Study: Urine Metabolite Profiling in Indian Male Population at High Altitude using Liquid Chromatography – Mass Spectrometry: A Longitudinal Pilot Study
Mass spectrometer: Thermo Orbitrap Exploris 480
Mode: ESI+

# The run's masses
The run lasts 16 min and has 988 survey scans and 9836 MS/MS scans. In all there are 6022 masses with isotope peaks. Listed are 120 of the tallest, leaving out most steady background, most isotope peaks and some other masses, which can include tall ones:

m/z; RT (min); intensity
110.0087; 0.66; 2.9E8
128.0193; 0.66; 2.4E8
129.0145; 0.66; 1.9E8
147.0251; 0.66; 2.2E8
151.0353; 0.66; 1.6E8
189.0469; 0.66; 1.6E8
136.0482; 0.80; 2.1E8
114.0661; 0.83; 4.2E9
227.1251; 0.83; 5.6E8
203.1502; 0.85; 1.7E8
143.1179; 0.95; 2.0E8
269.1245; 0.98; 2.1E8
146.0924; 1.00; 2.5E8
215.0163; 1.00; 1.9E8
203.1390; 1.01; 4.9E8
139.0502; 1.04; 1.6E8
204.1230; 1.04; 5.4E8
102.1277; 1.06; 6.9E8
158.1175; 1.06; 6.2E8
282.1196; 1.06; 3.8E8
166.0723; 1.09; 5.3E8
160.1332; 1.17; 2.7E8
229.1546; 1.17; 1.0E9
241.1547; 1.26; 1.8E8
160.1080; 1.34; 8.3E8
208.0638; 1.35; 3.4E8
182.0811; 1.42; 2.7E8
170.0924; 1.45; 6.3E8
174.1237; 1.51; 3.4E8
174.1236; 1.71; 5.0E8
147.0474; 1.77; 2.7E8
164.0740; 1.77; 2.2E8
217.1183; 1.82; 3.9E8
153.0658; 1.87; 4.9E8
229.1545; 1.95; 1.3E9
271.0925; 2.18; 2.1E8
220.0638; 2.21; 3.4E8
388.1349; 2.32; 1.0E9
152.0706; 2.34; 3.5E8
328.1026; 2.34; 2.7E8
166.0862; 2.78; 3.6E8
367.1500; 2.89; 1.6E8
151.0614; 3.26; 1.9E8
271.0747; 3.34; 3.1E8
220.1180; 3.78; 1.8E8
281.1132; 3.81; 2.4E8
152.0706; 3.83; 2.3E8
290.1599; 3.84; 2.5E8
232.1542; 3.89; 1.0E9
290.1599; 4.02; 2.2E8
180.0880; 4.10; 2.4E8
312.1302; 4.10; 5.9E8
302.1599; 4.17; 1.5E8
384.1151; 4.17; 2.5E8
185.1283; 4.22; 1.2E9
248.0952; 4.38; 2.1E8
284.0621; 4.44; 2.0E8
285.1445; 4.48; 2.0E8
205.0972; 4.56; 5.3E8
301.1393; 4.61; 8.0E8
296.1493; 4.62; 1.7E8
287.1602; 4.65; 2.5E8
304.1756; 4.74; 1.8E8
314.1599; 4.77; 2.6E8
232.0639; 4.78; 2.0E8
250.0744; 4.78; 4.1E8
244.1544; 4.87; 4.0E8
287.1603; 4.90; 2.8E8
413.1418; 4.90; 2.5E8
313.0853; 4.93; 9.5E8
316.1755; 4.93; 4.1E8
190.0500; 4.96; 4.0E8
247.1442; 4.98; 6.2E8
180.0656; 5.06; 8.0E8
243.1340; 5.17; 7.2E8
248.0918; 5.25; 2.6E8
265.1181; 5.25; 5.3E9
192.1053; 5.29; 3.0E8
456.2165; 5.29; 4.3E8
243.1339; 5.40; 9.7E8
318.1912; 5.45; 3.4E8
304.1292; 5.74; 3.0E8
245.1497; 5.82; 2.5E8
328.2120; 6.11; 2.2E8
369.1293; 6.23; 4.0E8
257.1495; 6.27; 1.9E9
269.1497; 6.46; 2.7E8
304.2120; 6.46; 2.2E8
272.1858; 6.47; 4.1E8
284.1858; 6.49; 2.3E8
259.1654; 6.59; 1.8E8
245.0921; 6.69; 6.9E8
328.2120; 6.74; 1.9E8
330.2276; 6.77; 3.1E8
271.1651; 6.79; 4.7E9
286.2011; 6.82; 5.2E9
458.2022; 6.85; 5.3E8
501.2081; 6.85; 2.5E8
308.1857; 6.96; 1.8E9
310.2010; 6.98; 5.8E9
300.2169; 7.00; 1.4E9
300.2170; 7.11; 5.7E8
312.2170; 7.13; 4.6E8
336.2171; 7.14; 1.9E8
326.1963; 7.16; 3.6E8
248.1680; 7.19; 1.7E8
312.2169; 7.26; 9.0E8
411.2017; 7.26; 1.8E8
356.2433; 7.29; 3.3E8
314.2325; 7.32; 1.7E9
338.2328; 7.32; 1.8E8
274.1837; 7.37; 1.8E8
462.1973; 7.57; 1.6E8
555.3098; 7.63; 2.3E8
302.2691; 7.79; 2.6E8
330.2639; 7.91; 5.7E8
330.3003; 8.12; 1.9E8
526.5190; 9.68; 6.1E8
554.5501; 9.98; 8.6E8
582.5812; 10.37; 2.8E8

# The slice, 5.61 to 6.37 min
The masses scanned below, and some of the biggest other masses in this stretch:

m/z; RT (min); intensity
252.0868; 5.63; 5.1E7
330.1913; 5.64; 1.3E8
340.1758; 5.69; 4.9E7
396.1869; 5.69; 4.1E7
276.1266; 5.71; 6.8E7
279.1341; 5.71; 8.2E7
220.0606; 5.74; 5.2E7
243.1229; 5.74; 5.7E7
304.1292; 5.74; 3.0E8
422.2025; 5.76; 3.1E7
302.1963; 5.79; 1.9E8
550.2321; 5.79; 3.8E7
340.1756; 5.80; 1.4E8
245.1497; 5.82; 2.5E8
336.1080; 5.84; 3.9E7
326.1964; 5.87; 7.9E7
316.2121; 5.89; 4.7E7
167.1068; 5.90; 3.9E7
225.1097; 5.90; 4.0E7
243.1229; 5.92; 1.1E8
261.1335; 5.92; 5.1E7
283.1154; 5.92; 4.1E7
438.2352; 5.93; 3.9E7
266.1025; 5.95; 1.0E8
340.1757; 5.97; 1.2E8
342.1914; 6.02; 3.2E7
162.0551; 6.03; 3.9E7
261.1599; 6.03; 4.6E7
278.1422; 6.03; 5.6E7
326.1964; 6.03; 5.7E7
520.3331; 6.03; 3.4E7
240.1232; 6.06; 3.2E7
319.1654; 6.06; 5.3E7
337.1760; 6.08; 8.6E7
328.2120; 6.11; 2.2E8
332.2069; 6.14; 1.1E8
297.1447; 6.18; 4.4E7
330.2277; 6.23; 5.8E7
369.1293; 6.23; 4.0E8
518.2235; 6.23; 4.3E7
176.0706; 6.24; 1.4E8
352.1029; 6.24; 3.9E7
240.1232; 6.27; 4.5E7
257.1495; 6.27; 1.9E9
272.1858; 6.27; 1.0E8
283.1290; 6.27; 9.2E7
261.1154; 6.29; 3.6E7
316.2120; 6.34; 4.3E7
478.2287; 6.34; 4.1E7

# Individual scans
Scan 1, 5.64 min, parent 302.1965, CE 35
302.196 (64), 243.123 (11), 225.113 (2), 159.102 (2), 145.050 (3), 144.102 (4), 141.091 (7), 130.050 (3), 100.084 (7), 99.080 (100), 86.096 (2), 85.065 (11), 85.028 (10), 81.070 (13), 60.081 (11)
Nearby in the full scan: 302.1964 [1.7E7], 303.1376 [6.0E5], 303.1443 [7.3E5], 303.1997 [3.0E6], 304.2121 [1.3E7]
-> C15H28NO5+; most likely C15H27NO5 as [M+H]+. No structure assigned. Confidence 0.86. Likely class: Fatty Acyls.
Peaks: 302.196 C15H28NO5+ (precursor); 243.123 C12H19O5+ (loss of C3H9N); 144.102 C7H14NO2+; 141.091 C8H13O2+; 99.080 C6H11O+; 85.065 C5H9O+; 85.028 C4H5O2+; 81.070 C6H9+; 60.081 C3H10N+

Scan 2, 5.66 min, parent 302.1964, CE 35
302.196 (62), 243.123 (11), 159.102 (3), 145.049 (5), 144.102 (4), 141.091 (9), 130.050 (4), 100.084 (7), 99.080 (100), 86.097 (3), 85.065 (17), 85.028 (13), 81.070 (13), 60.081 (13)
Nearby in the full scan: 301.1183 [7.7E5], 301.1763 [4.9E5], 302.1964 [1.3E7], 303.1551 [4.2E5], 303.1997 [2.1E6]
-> C15H28NO5+; most likely C15H27NO5 as [M+H]+. No structure assigned. Confidence 0.86. Likely class: Fatty Acyls.
Peaks: 302.196 C15H28NO5+ (precursor); 243.123 C12H19O5+ (loss of C3H9N); 145.049 C6H9O4+; 144.102 C7H14NO2+; 141.091 C8H13O2+; 130.050 C5H8NO3+; 99.080 C6H11O+; 85.065 C5H9O+; 85.028 C4H5O2+; 81.070 C6H9+; 60.081 C3H10N+

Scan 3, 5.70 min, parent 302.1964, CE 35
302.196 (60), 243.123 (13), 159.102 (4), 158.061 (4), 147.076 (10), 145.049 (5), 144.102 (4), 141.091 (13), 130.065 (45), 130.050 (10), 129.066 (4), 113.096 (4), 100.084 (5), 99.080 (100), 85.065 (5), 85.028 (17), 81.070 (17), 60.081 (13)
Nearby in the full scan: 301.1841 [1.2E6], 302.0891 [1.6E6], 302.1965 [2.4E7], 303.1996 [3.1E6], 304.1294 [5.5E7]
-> C15H28NO5+; most likely C15H27NO5 as [M+H]+. No structure assigned. Confidence 0.79.
Peaks: 302.196 C15H28NO5+ (precursor); 243.123 C12H19O5+ (loss of C3H9N); 159.102 C8H15O3+; 145.049 C6H9O4+; 141.091 C8H13O2+; 130.065 C9H8N+; 130.050 C5H8NO3+; 99.080 C6H11O+; 85.065 C5H9O+; 85.028 C4H5O2+; 81.070 C6H9+; 60.081 C3H10N+

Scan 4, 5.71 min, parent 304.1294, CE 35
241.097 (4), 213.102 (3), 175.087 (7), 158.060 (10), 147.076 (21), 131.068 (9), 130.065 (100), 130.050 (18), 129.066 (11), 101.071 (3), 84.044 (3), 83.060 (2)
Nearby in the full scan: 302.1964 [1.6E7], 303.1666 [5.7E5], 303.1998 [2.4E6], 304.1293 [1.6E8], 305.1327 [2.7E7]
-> Likely indol-3-ylacetylglutamine, NC(=O)CCC(NC(=O)Cc1c[nH]c2ccccc12)C(=O)O (C15H17N3O4, [M+H]+). Confidence 0.72. Likely class: Carboxylic acids and derivatives.
Structure candidates for C15H17N3O4 [M+H]+, most likely first: indol-3-ylacetylglutamine, NC(=O)CCC(NC(=O)Cc1c[nH]c2ccccc12)C(=O)O: 72%; none of these: 28%
Peaks: 241.097 C14H13N2O2+ (loss of CH5NO2); 175.087 C10H11N2O+ (*NC(=O)Cc1c[nH]c2ccccc12); 158.060 C10H8NO+ (*C(=O)Cc1c[nH]c2ccccc12); 147.076 C5H11N2O3+ (*NC(CCC(N)=O)C(=O)O); 130.065 C9H8N+ indolylmethyl (quinolinium); 130.050 C5H8NO3+ (*C(CCC(N)=O)C(=O)O); 129.066 C5H9N2O2+

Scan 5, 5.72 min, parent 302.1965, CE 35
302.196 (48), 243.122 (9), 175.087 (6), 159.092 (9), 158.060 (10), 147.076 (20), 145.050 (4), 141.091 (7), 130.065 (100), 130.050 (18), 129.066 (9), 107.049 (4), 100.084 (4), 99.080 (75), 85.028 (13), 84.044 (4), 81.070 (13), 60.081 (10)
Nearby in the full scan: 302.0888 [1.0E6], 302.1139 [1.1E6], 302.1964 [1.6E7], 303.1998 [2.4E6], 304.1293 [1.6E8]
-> C15H28NO5+; most likely C15H27NO5 as [M+H]+. No structure assigned. Confidence 0.79.
Peaks: 302.196 C15H28NO5+ (precursor); 243.122 C12H19O5+ (loss of C3H9N); 158.060 C10H8NO+; 141.091 C8H13O2+; 130.065 C9H8N+; 130.050 C5H8NO3+; 107.049 C7H7O+; 99.080 C6H11O+; 85.028 C4H5O2+; 84.044 C4H6NO+; 81.070 C6H9+; 60.081 C3H10N+

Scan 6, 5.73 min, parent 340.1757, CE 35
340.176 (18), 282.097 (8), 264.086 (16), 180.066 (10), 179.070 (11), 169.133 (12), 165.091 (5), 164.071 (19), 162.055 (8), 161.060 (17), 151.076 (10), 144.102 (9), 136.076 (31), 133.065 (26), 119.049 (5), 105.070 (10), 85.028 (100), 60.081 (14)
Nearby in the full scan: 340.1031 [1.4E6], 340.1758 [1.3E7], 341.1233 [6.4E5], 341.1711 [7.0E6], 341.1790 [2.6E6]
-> C17H26NO6+; most likely C17H25NO6 as [M+H]+. No structure assigned. Confidence 0.96. Likely class: Fatty Acyls.
Peaks: 340.176 C17H26NO6+ (precursor); 282.097 C13H16NO6+ (loss of C4H10); 180.066 C9H10NO3+; 179.070 C10H11O3+; 165.091 C10H13O2+; 164.071 C9H10NO2+; 162.055 C9H8NO2+; 161.060 C10H9O2+; 151.076 C9H11O2+; 144.102 C7H14NO2+; 136.076 C8H10NO+; 133.065 C9H9O+; 119.049 C8H7O+; 105.070 C8H9+; 85.028 C4H5O2+; 60.081 C3H10N+

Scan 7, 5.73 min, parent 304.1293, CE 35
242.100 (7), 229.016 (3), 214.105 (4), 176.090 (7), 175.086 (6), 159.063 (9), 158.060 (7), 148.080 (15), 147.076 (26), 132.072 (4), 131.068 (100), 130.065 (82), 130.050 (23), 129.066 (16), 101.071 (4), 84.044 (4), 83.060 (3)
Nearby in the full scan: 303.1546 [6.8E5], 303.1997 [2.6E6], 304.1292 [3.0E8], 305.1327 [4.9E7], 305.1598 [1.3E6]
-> Likely indol-3-ylacetylglutamine, NC(=O)CCC(NC(=O)Cc1c[nH]c2ccccc12)C(=O)O (C15H17N3O4, [M+H]+). Confidence 0.73. Likely class: Carboxylic acids and derivatives.
Structure candidates for C15H17N3O4 [M+H]+, most likely first: indol-3-ylacetylglutamine, NC(=O)CCC(NC(=O)Cc1c[nH]c2ccccc12)C(=O)O: 73%; none of these: 27%
Peaks: 175.086 C10H11N2O+ (*NC(=O)Cc1c[nH]c2ccccc12); 158.060 C10H8NO+ (*C(=O)Cc1c[nH]c2ccccc12); 147.076 C5H11N2O3+ (*NC(CCC(N)=O)C(=O)O); 130.065 C9H8N+ indolylmethyl (quinolinium); 130.050 C5H8NO3+ (*C(CCC(N)=O)C(=O)O); 129.066 C5H9N2O2+; 84.044 C4H6NO+

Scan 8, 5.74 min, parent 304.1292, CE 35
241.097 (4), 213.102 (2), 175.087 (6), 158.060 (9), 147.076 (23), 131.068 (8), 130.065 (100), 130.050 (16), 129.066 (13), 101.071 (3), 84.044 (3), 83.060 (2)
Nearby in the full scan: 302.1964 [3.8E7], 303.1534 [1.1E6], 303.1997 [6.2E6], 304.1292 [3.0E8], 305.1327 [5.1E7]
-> Likely indol-3-ylacetylglutamine, NC(=O)CCC(NC(=O)Cc1c[nH]c2ccccc12)C(=O)O (C15H17N3O4, [M+H]+). Confidence 0.72. Likely class: Carboxylic acids and derivatives.
Structure candidates for C15H17N3O4 [M+H]+, most likely first: indol-3-ylacetylglutamine, NC(=O)CCC(NC(=O)Cc1c[nH]c2ccccc12)C(=O)O: 72%; none of these: 28%
Peaks: 241.097 C14H13N2O2+ (loss of CH5NO2); 175.087 C10H11N2O+ (*NC(=O)Cc1c[nH]c2ccccc12); 158.060 C10H8NO+ (*C(=O)Cc1c[nH]c2ccccc12); 147.076 C5H11N2O3+ (*NC(CCC(N)=O)C(=O)O); 130.065 C9H8N+ indolylmethyl (quinolinium); 130.050 C5H8NO3+ (*C(CCC(N)=O)C(=O)O); 129.066 C5H9N2O2+

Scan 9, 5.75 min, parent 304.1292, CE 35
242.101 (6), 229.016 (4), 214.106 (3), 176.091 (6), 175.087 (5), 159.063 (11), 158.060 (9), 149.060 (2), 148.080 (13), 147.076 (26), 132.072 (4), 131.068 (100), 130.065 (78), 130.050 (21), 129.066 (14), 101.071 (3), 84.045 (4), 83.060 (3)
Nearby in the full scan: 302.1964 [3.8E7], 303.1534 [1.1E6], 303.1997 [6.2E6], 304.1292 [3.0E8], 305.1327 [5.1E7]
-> Likely indol-3-ylacetylglutamine, NC(=O)CCC(NC(=O)Cc1c[nH]c2ccccc12)C(=O)O (C15H17N3O4, [M+H]+). Confidence 0.73. Likely class: Carboxylic acids and derivatives.
Structure candidates for C15H17N3O4 [M+H]+, most likely first: indol-3-ylacetylglutamine, NC(=O)CCC(NC(=O)Cc1c[nH]c2ccccc12)C(=O)O: 73%; none of these: 27%
Peaks: 175.087 C10H11N2O+ (*NC(=O)Cc1c[nH]c2ccccc12); 158.060 C10H8NO+ (*C(=O)Cc1c[nH]c2ccccc12); 147.076 C5H11N2O3+ (*NC(CCC(N)=O)C(=O)O); 130.065 C9H8N+ indolylmethyl (quinolinium); 130.050 C5H8NO3+ (*C(CCC(N)=O)C(=O)O); 129.066 C5H9N2O2+; 84.045 C4H6NO+

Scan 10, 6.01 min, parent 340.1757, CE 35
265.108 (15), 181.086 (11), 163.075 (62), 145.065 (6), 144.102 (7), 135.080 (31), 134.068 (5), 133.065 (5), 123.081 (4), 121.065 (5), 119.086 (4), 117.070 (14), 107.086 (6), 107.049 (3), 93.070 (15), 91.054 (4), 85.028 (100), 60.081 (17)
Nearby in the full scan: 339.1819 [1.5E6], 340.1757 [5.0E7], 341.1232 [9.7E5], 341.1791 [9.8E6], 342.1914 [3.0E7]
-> The ion is C17H26NO6+. Confidence 0.96.
Peaks: 265.108 C14H17O5+ (loss of C3H9NO); 181.086 C10H13O3+; 163.075 C10H11O2+; 145.065 C10H9O+; 144.102 C7H14NO2+; 135.080 C9H11O+; 133.065 C9H9O+; 121.065 C8H9O+; 117.070 C9H9+; 107.086 C8H11+; 93.070 C7H9+; 85.028 C4H5O2+; 60.081 C3H10N+

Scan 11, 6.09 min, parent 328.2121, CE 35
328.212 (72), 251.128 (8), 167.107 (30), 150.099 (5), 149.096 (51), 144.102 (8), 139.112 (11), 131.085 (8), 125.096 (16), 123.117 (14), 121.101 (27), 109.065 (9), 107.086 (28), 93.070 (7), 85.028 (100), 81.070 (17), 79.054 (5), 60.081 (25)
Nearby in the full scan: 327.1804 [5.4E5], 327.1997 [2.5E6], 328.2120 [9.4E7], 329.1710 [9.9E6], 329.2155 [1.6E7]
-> Lipid: CAR 10:2;O (C17H29NO5, [M+H]+).
Peaks: 328.212 C17H30NO5+ (precursor); 251.128 C14H19O4+; 167.107 C10H15O2+; 149.096 C10H13O+; 144.102 C7H14NO2+; 139.112 C9H15O+; 131.085 C10H11+; 125.096 C8H13O+; 123.117 C9H15+; 121.101 C9H13+; 109.065 C7H9O+; 107.086 C8H11+; 93.070 C7H9+; 85.028 C4H5O2+; 81.070 C6H9+; 79.054 C6H7+; 60.081 C3H10N+

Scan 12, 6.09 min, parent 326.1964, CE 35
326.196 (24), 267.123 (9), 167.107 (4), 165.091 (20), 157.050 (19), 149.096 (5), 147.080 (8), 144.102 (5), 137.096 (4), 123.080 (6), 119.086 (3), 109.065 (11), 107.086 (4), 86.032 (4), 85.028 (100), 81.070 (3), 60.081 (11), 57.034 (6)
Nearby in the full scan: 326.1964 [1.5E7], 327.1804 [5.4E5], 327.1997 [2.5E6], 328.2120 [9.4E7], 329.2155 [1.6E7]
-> Level 3: CAR 10:3;O | C17H27NO5 | [M+H]+.
Peaks: 326.196 C17H28NO5+ (precursor); 267.123 C14H19O5+ (loss of C3H9N); 165.091 C10H13O2+; 157.050 C7H9O4+; 149.096 C10H13O+; 147.080 C10H11O+; 144.102 C7H14NO2+; 137.096 C9H13O+; 123.080 C8H11O+; 109.065 C7H9O+; 107.086 C8H11+; 85.028 C4H5O2+; 60.081 C3H10N+; 57.034 C3H5O+

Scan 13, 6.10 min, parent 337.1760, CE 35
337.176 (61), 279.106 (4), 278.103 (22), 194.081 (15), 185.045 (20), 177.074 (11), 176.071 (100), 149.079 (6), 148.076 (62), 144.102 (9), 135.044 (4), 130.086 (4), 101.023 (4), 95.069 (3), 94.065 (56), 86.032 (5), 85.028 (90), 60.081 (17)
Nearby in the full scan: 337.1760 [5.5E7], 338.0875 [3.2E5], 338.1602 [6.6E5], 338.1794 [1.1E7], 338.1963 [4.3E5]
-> C17H25N2O5+; most likely C17H24N2O5 as [M+H]+. No structure assigned. Confidence 0.90.
Structure candidates for C17H24N2O5 [M+H]+, most likely first: C[N+](C)(C)CC(CC(=O)[O-])OC(=O)CCC(=O)Nc1ccccc1 (in silico): 22%; none of these: 78%
Peaks: 337.176 C17H25N2O5+ (precursor); 278.103 C14H16NO5+ (loss of C3H9N); 194.081 C10H12NO3+; 185.045 C8H9O5+; 176.071 C10H10NO2+; 148.076 C9H10NO+; 144.102 C7H14NO2+; 130.086 C6H12NO2+; 101.023 C4H5O3+; 94.065 C6H8N+; 85.028 C4H5O2+; 60.081 C3H10N+

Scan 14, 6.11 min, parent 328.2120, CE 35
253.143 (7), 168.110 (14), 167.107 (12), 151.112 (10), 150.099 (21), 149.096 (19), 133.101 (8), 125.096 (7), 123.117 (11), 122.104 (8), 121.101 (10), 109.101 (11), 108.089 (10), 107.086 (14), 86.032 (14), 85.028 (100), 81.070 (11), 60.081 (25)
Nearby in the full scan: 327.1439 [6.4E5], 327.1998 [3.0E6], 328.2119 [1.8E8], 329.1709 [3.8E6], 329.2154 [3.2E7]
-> Level 3: CAR 10:2;O | C17H29NO5 | [M+H]+.
Peaks: 253.143 C14H21O4+ (loss of C3H9NO); 167.107 C10H15O2+; 151.112 C10H15O+; 149.096 C10H13O+; 133.101 C10H13+; 125.096 C8H13O+; 123.117 C9H15+; 121.101 C9H13+; 109.101 C8H13+; 107.086 C8H11+; 85.028 C4H5O2+; 81.070 C6H9+; 60.081 C3H10N+

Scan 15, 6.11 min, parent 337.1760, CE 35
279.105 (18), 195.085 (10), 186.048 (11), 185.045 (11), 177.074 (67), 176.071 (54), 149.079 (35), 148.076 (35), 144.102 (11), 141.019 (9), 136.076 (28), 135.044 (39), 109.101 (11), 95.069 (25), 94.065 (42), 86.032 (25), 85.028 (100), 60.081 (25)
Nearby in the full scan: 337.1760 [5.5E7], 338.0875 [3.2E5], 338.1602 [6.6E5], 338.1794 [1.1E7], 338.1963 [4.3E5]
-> The ion is C17H25N2O5+. Another ion of the same compound would help confirm this. Confidence 0.95.
Peaks: 185.045 C8H9O5+; 176.071 C10H10NO2+; 148.076 C9H10NO+; 144.102 C7H14NO2+; 141.019 C6H5O4+; 136.076 C8H10NO+; 135.044 C8H7O2+; 109.101 C8H13+; 94.065 C6H8N+; 85.028 C4H5O2+; 60.081 C3H10N+

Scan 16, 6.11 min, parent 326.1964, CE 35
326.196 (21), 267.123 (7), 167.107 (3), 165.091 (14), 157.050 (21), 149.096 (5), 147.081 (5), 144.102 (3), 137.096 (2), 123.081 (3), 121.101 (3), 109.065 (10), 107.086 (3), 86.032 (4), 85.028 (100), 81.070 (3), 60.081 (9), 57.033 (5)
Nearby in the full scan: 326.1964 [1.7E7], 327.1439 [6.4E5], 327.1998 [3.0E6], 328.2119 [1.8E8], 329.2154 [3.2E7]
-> [M+H]+ of CAR 10:3;O, C17H27NO5 (rule-based lipid annotation).
Peaks: 326.196 C17H28NO5+ (precursor); 267.123 C14H19O5+ (loss of C3H9N); 165.091 C10H13O2+; 157.050 C7H9O4+; 149.096 C10H13O+; 147.081 C10H11O+; 109.065 C7H9O+; 85.028 C4H5O2+; 60.081 C3H10N+; 57.033 C3H5O+

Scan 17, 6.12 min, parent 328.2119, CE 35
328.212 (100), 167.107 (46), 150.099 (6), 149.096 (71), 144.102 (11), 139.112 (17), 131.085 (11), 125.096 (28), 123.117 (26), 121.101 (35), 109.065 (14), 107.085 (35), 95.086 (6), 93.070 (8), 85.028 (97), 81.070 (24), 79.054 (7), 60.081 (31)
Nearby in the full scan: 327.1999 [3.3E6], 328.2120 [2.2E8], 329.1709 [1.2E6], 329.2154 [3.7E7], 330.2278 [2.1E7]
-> Lipid: CAR 10:2;O (C17H29NO5, [M+H]+).
Peaks: 328.212 C17H30NO5+ (precursor); 167.107 C10H15O2+; 149.096 C10H13O+; 144.102 C7H14NO2+; 139.112 C9H15O+; 131.085 C10H11+; 125.096 C8H13O+; 123.117 C9H15+; 121.101 C9H13+; 109.065 C7H9O+; 107.085 C8H11+; 95.086 C7H11+; 93.070 C7H9+; 85.028 C4H5O2+; 81.070 C6H9+; 79.054 C6H7+; 60.081 C3H10N+

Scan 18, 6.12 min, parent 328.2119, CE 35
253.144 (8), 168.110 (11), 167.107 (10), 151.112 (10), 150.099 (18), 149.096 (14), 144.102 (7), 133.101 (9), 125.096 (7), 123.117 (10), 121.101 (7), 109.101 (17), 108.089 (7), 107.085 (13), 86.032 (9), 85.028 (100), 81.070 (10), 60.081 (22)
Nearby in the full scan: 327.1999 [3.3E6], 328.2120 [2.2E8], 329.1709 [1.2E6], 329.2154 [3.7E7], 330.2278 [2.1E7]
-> [M+H]+ of CAR 10:2;O, C17H29NO5 (rule-based lipid annotation). The places of the oxygens and of any double bond are not determined.
Peaks: 253.144 C14H21O4+ (loss of C3H9NO); 167.107 C10H15O2+; 151.112 C10H15O+; 149.096 C10H13O+; 144.102 C7H14NO2+; 133.101 C10H13+; 125.096 C8H13O+; 123.117 C9H15+; 121.101 C9H13+; 109.101 C8H13+; 107.085 C8H11+; 85.028 C4H5O2+; 81.070 C6H9+; 60.081 C3H10N+

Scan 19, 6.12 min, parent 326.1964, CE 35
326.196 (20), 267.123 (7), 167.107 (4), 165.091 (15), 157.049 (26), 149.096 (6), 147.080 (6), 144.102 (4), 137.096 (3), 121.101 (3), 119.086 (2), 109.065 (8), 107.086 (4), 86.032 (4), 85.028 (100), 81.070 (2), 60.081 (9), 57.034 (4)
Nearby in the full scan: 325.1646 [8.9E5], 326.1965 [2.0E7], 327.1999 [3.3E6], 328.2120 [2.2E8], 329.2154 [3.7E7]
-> Fragments are those of a acylcarnitine. Mass fits CAR 10:3;O, C17H27NO5, as [M+H]+. The places of the oxygens and of any double bond are not determined.
Peaks: 326.196 C17H28NO5+ (precursor); 267.123 C14H19O5+ (loss of C3H9N); 165.091 C10H13O2+; 157.049 C7H9O4+; 149.096 C10H13O+; 147.080 C10H11O+; 109.065 C7H9O+; 85.028 C4H5O2+; 60.081 C3H10N+

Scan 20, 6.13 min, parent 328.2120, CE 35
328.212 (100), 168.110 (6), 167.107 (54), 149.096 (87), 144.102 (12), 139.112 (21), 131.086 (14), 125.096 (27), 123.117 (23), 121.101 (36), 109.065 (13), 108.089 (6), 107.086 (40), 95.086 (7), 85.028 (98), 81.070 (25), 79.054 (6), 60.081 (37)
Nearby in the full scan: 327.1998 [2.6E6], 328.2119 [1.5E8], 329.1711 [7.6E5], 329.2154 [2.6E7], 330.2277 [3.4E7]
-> CAR 10:2;O, C17H29NO5, [M+H]+; acylcarnitine by its class-specific fragments.
Peaks: 328.212 C17H30NO5+ (precursor); 167.107 C10H15O2+; 149.096 C10H13O+; 144.102 C7H14NO2+; 139.112 C9H15O+; 131.086 C10H11+; 125.096 C8H13O+; 123.117 C9H15+; 121.101 C9H13+; 109.065 C7H9O+; 107.086 C8H11+; 95.086 C7H11+; 85.028 C4H5O2+; 81.070 C6H9+; 79.054 C6H7+; 60.081 C3H10N+

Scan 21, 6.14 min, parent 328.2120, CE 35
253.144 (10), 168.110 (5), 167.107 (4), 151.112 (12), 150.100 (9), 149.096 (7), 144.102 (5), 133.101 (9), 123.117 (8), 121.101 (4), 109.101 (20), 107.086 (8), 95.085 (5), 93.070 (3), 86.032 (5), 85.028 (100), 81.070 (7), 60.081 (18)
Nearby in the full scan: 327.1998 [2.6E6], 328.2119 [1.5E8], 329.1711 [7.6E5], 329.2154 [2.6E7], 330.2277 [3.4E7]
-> Lipid: CAR 10:2;O (C17H29NO5, [M+H]+).
Peaks: 253.144 C14H21O4+ (loss of C3H9NO); 167.107 C10H15O2+; 151.112 C10H15O+; 149.096 C10H13O+; 144.102 C7H14NO2+; 133.101 C10H13+; 123.117 C9H15+; 109.101 C8H13+; 107.086 C8H11+; 95.085 C7H11+; 85.028 C4H5O2+; 81.070 C6H9+; 60.081 C3H10N+

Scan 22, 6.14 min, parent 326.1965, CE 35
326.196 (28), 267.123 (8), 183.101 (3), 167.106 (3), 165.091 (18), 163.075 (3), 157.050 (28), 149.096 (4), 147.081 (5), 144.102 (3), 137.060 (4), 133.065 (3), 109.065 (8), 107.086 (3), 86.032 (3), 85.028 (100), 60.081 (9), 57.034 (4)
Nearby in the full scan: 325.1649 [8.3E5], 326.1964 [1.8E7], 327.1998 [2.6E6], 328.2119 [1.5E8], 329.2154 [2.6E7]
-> Level 3: CAR 10:3;O | C17H27NO5 | [M+H]+.
Peaks: 326.196 C17H28NO5+ (precursor); 267.123 C14H19O5+ (loss of C3H9N); 165.091 C10H13O2+; 157.050 C7H9O4+; 147.081 C10H11O+; 137.060 C8H9O2+; 109.065 C7H9O+; 85.028 C4H5O2+; 60.081 C3H10N+; 57.034 C3H5O+

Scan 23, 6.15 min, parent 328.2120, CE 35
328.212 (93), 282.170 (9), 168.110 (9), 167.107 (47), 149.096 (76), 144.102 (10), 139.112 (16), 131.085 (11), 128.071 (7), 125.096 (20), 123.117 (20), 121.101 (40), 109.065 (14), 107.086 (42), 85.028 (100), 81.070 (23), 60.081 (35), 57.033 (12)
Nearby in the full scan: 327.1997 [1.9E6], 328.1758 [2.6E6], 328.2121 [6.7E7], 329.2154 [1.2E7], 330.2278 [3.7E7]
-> Lipid: CAR 10:2;O (C17H29NO5, [M+H]+).
Peaks: 328.212 C17H30NO5+ (precursor); 282.170 C15H24NO4+ (loss of C2H6O); 167.107 C10H15O2+; 149.096 C10H13O+; 144.102 C7H14NO2+; 139.112 C9H15O+; 131.085 C10H11+; 128.071 C6H10NO2+; 125.096 C8H13O+; 123.117 C9H15+; 121.101 C9H13+; 109.065 C7H9O+; 107.086 C8H11+; 85.028 C4H5O2+; 81.070 C6H9+; 60.081 C3H10N+; 57.033 C3H5O+

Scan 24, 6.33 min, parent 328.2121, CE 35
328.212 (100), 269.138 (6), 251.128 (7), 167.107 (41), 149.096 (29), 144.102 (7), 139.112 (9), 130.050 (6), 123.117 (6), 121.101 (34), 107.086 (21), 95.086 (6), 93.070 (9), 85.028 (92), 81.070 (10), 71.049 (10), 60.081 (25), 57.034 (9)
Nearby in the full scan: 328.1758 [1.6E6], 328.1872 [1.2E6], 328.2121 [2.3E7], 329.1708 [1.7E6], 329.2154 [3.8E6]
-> acylcarnitine; CAR 10:2;O; C17H29NO5; [M+H]+.
Peaks: 328.212 C17H30NO5+ (precursor); 269.138 C14H21O5+ (loss of C3H9N); 251.128 C14H19O4+; 167.107 C10H15O2+; 149.096 C10H13O+; 144.102 C7H14NO2+; 139.112 C9H15O+; 130.050 C5H8NO3+; 123.117 C9H15+; 121.101 C9H13+; 107.086 C8H11+; 95.086 C7H11+; 93.070 C7H9+; 85.028 C4H5O2+; 81.070 C6H9+; 71.049 C4H7O+; 60.081 C3H10N+; 57.034 C3H5O+

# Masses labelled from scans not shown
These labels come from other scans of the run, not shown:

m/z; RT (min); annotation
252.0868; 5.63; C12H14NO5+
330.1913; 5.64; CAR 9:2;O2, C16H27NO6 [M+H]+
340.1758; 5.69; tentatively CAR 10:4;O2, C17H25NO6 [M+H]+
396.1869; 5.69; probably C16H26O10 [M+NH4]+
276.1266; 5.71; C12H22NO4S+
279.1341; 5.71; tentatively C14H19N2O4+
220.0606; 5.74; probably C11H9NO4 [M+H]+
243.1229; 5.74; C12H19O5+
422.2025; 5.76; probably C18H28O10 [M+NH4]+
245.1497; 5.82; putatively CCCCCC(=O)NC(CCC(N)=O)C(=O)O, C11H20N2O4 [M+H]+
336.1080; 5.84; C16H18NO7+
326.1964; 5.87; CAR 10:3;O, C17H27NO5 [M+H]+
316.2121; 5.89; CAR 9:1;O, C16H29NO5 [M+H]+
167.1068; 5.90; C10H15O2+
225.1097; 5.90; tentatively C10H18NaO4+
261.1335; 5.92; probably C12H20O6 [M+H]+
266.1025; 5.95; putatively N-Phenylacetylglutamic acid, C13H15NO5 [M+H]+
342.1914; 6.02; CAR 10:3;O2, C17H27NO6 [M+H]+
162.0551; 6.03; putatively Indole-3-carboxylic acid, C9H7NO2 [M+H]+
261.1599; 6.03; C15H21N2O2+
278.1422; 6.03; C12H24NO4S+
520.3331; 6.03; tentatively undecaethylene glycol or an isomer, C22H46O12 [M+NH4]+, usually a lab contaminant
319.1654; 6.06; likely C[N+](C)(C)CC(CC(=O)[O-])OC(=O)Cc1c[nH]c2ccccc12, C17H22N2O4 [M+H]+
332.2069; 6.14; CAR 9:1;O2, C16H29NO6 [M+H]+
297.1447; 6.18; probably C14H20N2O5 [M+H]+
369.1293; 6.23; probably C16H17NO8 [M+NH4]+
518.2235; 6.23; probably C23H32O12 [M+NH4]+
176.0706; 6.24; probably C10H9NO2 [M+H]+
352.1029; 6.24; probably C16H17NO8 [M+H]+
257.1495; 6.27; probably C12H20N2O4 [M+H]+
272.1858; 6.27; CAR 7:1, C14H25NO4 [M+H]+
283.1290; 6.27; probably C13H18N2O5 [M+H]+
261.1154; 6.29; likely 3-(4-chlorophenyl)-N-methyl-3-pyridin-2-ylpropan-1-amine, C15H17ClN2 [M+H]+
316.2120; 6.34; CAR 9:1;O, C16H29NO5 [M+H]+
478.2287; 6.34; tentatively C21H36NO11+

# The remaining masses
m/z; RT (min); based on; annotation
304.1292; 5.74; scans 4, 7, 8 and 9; likely indol-3-ylacetylglutamine, C15H17N3O4 [M+H]+
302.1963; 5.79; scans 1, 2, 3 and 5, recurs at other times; probably C15H27NO5 [M+H]+ (perhaps background, or a peak's tail)
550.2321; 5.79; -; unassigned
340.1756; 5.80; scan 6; probably C17H25NO6 [M+H]+
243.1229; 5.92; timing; probably [M+H-H2O]+ of the molecule that gives 261.1335 (C12H20O6)
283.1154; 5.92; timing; probably [M+Na]+ of the molecule that gives 261.1335 (C12H20O6)
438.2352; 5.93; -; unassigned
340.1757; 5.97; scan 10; C17H26NO6+
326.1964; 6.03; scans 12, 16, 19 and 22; CAR 10:3;O, C17H27NO5 [M+H]+
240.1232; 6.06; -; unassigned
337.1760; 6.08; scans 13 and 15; probably C17H24N2O5 [M+H]+
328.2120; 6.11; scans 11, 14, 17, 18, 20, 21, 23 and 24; CAR 10:2;O, C17H29NO5 [M+H]+
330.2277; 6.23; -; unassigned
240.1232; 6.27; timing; probably [M+H-NH3]+ of the molecule that gives 257.1495 (C12H20N2O4)

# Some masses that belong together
- At 5.92 min, 3 masses probably come from one molecule, C12H20O6: 261.1335 [M+H]+, 283.1154 [M+Na]+ and 243.1229 [M+H-H2O]+.
- At 6.27 min, 2 masses probably come from one molecule, C12H20N2O4: 257.1495 [M+H]+ and 240.1232 [M+H-NH3]+.